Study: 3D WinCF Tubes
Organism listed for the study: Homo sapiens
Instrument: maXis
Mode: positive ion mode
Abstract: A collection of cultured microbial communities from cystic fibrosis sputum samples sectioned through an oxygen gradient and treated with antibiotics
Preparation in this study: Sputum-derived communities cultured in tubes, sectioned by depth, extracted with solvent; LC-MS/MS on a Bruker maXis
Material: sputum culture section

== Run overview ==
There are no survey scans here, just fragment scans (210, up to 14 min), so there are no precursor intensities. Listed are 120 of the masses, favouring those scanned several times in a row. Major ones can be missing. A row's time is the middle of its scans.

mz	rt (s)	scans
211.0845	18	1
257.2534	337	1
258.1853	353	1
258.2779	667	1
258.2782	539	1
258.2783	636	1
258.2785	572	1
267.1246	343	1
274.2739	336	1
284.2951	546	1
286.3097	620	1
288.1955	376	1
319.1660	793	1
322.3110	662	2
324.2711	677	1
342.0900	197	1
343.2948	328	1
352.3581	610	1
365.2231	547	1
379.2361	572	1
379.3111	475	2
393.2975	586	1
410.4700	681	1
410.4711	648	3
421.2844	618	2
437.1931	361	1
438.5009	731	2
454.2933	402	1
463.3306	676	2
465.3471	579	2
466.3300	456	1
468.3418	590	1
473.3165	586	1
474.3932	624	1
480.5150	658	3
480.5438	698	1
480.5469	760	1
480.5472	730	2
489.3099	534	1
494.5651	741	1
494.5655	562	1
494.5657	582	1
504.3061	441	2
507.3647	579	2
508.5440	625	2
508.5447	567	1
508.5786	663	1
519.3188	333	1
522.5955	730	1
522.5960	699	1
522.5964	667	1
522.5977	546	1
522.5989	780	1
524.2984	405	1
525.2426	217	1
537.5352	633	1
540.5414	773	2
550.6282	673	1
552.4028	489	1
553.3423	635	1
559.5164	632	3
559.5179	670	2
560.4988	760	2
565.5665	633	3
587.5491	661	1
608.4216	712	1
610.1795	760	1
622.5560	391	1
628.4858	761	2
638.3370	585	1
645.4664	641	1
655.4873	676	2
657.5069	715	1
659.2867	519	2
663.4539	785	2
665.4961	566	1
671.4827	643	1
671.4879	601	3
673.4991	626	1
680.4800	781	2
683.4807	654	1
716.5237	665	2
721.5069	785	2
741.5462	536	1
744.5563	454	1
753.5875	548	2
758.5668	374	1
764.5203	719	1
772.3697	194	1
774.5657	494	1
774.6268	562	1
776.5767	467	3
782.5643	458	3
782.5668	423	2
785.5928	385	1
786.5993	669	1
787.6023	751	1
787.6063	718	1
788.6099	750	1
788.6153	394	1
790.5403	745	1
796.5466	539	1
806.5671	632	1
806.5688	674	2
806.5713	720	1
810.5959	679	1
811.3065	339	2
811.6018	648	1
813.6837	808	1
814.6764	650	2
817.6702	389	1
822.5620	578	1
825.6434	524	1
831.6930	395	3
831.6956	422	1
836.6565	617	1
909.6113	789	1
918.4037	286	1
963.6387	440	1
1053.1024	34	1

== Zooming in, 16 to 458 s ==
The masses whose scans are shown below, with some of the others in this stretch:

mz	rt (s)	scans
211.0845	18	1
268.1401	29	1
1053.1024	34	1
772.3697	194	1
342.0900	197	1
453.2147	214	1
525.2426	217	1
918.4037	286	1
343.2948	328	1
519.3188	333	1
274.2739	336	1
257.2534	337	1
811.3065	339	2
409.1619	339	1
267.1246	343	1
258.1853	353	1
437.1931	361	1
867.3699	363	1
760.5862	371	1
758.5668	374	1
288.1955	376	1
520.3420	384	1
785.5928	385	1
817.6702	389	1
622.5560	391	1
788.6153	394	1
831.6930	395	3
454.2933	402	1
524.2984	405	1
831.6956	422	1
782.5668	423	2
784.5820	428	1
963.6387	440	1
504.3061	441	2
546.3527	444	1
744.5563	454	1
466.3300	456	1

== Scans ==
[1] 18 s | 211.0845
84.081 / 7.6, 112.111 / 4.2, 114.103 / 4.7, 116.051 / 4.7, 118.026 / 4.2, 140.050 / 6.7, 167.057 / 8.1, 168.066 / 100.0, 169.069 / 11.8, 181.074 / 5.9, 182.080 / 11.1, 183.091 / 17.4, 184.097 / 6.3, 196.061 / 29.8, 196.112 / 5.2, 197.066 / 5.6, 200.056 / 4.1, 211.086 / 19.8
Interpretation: Best ion formula, uncertain: C13H11N2O+. This scan alone may not settle the call. Much of the strong signal is not assigned to this ion.

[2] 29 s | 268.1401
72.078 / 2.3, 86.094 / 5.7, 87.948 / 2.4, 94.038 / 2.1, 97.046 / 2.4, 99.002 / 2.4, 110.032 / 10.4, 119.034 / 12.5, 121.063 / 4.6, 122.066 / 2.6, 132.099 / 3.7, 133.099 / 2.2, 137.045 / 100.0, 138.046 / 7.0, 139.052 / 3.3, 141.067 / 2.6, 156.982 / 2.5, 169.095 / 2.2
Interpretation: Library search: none. No confident formula.

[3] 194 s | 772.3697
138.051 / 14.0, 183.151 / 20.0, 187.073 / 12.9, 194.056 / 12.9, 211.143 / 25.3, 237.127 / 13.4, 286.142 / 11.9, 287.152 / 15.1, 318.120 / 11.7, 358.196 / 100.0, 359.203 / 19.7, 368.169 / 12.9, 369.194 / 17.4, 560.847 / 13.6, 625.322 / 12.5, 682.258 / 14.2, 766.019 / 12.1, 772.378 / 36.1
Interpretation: Likely formula C33H53N7O14 ([M+H]+, ion C33H54N7O14+). This scan alone may not settle the call.
Peak formulas, by exact mass:
187.073 C8H7N6+
194.056 C8H8N3O3+
211.143 C11H19N2O2+
237.127 C17H17O+
287.152 C20H19N2+
772.378 C33H54N7O14+ precursor

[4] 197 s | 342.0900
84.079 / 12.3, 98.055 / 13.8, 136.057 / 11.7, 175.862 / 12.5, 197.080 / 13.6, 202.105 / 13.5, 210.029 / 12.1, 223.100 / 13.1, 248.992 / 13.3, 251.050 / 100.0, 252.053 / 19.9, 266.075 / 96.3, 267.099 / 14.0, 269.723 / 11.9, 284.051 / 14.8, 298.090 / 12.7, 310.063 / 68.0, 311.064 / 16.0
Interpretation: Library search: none. No confident formula. Mass differences fit CH4O to 310.063.

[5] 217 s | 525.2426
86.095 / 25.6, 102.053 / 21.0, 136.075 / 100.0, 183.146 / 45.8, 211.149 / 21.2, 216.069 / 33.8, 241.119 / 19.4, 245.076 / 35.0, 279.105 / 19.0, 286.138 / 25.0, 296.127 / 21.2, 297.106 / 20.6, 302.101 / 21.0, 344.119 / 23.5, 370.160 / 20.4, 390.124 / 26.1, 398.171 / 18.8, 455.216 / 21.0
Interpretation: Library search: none. No confident formula. By mass alone: 86.095 C5H12N+.

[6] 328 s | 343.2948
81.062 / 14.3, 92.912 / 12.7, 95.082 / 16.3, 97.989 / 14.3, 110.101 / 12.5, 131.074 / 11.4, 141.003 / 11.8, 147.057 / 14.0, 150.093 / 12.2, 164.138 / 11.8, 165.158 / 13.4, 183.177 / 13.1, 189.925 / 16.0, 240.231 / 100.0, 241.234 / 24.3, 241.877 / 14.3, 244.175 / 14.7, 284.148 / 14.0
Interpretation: Best ion formula, uncertain: C19H39N2O3+. Much of the strong signal is not assigned to this ion.

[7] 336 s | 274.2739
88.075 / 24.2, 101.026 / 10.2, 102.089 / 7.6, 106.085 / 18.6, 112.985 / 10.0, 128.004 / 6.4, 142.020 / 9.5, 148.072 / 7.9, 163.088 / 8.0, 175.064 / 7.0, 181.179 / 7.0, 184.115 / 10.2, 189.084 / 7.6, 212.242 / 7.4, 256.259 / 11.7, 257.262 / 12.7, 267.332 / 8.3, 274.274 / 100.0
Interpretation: Ion formula C16H36NO2+; adduct and structure open.

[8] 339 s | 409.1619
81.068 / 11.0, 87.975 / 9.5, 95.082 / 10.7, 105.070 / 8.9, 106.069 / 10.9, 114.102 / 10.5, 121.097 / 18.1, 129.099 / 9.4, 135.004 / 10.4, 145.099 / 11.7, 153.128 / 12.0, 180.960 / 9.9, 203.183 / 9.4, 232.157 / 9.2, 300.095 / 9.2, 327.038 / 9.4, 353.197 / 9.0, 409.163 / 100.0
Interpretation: Best ion formula, uncertain: C22H26NaO6+.

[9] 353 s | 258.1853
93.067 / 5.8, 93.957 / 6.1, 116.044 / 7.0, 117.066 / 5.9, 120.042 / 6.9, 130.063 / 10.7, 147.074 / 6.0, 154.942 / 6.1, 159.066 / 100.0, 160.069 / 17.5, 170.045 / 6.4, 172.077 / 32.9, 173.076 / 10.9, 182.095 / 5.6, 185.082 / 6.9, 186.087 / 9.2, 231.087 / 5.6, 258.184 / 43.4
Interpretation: Likely formula C17H23NO ([M+H]+, ion C17H24NO+). This scan alone may not settle the call.
Structure candidates for C17H23NO [M+H]+, most likely first:
2-n-octyl-4-hydroxyquinoline, CCCCCCCCc1cc(=O)c2ccccc2[nH]1: 0.09
2-(4-methylheptyl)-1H-quinolin-4-one, CCCC(C)CCCc1cc(=O)c2ccccc2[nH]1: 0.03
2-(5-methylheptyl)-1H-quinolin-4-one, CCC(C)CCCCc1cc(=O)c2ccccc2[nH]1: 0.03
other: 0.85

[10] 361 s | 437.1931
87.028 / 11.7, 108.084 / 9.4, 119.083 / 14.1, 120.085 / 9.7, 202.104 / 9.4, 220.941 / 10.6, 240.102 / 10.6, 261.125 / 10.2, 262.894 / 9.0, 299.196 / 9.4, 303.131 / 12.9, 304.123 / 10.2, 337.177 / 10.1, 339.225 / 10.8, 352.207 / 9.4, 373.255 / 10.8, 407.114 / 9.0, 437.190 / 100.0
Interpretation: Best ion formula, uncertain: C24H30NaO6+. This scan alone may not settle the call.

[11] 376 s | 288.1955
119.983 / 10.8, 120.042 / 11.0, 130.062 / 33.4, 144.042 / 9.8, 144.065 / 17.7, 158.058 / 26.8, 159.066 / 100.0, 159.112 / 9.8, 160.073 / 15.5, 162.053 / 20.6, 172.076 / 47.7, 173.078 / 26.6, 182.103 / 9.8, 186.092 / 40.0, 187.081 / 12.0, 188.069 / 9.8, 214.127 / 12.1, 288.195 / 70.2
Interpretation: Best ion formula, uncertain: C18H26NO2+. This scan alone may not settle the call.
Peak formulas, by exact mass:
158.058 C10H8NO+
162.053 C9H8NO2+
172.076 C11H10NO+
186.092 C12H12NO+
188.069 C11H10NO2+
288.195 C18H26NO2+ precursor

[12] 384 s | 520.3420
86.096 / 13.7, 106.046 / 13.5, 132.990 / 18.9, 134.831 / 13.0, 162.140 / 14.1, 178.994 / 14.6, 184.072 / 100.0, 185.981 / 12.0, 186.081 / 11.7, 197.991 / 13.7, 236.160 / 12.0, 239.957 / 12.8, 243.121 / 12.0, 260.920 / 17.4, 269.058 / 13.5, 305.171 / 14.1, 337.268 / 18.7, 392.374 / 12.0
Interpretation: Best ion formula, uncertain: C26H51NO7P+. This scan alone may not settle the call.

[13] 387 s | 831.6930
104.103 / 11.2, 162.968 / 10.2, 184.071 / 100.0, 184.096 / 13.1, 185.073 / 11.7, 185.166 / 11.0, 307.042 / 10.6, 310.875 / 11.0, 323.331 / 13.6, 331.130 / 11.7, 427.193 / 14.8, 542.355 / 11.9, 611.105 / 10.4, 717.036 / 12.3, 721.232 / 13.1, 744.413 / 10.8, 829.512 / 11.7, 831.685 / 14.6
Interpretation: A weak lead: SM 42:0;O4, C47H97N2O8P, [M+H-H2O]+.

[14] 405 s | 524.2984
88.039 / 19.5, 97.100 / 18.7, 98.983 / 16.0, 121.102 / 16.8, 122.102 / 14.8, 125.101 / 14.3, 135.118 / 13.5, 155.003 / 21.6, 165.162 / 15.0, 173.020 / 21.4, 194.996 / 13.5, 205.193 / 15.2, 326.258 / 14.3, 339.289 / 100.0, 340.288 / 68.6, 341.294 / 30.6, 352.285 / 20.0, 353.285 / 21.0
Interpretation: A weak lead: LPS 18:1, C24H46NO9P, [M+H]+.
Peak formulas, by exact mass:
88.039 C3H6NO2+
97.100 C7H13+
98.983 H4O4P+
121.102 C9H13+
135.118 C10H15+
165.162 C12H21+
173.020 C3H10O6P+
205.193 C15H25+
339.289 C21H39O3+
352.285 C21H38NO3+

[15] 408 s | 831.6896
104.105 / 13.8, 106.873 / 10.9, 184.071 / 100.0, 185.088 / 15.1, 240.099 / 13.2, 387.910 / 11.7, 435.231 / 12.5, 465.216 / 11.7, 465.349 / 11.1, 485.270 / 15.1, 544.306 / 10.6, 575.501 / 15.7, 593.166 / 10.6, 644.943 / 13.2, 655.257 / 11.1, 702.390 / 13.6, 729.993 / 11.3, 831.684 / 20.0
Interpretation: Ion formula C47H96N2O7P+; adduct and structure open. This scan alone may not settle the call.

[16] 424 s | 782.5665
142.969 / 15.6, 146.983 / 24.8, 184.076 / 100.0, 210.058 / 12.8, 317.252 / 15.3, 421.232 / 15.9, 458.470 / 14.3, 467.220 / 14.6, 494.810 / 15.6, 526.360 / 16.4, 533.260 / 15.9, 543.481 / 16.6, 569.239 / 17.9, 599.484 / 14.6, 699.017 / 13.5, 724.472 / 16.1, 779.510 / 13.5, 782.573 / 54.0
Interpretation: A weak lead: PC 36:4, C44H80NO8P, [M+H]+.

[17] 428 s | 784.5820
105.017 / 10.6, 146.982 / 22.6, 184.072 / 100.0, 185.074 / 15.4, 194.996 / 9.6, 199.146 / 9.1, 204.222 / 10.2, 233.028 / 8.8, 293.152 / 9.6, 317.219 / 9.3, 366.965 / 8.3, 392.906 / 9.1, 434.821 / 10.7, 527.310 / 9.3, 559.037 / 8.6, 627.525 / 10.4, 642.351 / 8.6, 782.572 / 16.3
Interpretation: Likely formula C44H82NO8P ([M+H]+, ion C44H83NO8P+).
Peak formulas, by exact mass:
105.017 C3H5O4+
199.146 C15H19+
527.310 C28H48O7P+

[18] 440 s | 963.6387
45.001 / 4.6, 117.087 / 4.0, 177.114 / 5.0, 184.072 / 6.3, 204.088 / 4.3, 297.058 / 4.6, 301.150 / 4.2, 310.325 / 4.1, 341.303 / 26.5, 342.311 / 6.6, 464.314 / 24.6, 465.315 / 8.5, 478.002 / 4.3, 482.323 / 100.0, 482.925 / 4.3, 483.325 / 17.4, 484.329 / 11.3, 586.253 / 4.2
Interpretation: Best ion formula, uncertain: C46H97N2O14P2+. This scan alone may not settle the call.
Peak formulas, by exact mass:
204.088 C8H14NO5+
341.303 C21H41O3+

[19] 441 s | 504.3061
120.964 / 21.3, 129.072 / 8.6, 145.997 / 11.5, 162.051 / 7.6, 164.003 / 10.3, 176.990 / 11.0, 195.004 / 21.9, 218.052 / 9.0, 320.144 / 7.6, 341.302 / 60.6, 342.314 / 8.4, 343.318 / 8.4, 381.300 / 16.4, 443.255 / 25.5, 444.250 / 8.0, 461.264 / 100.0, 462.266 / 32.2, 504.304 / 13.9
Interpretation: A weak lead: LPE 18:0, C23H48NO7P, [M+Na]+.
Peak formulas, by exact mass:
145.997 C2H6NNaO3P+
341.302 C21H41O3+
343.318 C21H43O3+
443.255 C21H41NaO6P+ (C2H7NO lost)
444.250 C20H40NNaO6P+ (C3H8O lost)
461.264 C21H43NaO7P+ (C2H5N lost)
504.304 C23H48NNaO7P+ precursor

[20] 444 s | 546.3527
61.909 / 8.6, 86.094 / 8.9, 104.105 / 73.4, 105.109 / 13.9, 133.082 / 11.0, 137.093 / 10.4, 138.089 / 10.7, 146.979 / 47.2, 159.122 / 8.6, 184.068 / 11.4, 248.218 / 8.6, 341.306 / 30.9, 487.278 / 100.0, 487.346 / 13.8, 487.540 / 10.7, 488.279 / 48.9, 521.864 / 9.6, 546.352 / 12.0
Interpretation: A weak lead: LPC 18:0, C26H54NO7P, [M+Na]+.

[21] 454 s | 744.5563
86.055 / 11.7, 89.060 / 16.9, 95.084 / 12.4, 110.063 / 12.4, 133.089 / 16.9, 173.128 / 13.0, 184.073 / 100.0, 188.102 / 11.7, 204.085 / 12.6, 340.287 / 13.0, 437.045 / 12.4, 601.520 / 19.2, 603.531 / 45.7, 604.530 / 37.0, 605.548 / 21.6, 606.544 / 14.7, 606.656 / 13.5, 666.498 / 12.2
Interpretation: Best ion formula, uncertain: C41H79NO8P+.
Peak formulas, by exact mass:
95.084 C7H11+
204.085 C8H14NO5+
601.520 C39H69O4+
603.531 C39H71O4+
604.530 C38H70NO4+
605.548 C39H73O4+
606.544 C38H72NO4+

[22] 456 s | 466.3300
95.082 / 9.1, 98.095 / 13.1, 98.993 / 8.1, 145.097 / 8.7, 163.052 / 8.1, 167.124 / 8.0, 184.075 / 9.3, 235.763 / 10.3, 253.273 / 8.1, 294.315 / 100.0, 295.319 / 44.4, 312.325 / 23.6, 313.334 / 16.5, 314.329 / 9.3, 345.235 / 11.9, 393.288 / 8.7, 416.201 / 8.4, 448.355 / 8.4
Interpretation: A weak lead: LPE O-18:1, C23H48NO6P, [M+H]+.
Peak formulas, by exact mass:
98.095 C6H12N+
294.315 C20H40N+
312.325 C20H42NO+

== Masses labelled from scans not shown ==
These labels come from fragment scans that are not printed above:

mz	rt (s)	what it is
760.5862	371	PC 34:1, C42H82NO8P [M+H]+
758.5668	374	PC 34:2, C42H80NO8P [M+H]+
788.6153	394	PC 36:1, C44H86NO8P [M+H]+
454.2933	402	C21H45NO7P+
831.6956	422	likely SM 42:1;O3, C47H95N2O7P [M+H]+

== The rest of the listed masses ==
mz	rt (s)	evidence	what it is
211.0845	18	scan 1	tentatively C13H11N2O+ (the spectrum may be mixed)
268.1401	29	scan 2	unknown
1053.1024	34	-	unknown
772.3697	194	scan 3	probably C33H53N7O14 [M+H]+
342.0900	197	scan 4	unknown
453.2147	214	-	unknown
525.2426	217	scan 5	unknown
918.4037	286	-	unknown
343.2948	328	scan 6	tentatively C19H39N2O3+ (the spectrum may be mixed)
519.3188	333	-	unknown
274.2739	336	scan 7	probably C16H36NO2+
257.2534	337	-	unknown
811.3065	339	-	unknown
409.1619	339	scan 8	tentatively C22H26NaO6+
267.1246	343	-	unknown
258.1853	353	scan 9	probably C17H23NO [M+H]+
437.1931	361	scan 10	tentatively C24H30NaO6+
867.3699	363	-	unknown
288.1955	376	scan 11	tentatively C18H26NO2+
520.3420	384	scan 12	tentatively C26H51NO7P+
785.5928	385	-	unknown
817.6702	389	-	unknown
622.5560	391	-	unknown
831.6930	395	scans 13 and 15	tentatively SM 42:0;O4, C47H97N2O8P [M+H-H2O]+
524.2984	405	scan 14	tentatively LPS 18:1, C24H46NO9P [M+H]+
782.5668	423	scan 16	tentatively PC 36:4, C44H80NO8P [M+H]+
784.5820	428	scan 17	probably C44H82NO8P [M+H]+
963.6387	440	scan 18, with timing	probably [2M+H]+ of the molecule that gives 504.3061 (tentatively LPE 18:0)
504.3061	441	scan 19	tentatively LPE 18:0, C23H48NO7P [M+Na]+
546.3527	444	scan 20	tentatively LPC 18:0, C26H54NO7P [M+Na]+
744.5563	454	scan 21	tentatively C41H79NO8P+
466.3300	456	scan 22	tentatively LPE O-18:1, C23H48NO6P [M+H]+

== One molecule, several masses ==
- At 441 s, 2 masses probably come from one molecule, tentatively LPE 18:0 (C23H48NO7P): 504.3061 [M+Na]+ and 963.6387 [2M+H]+.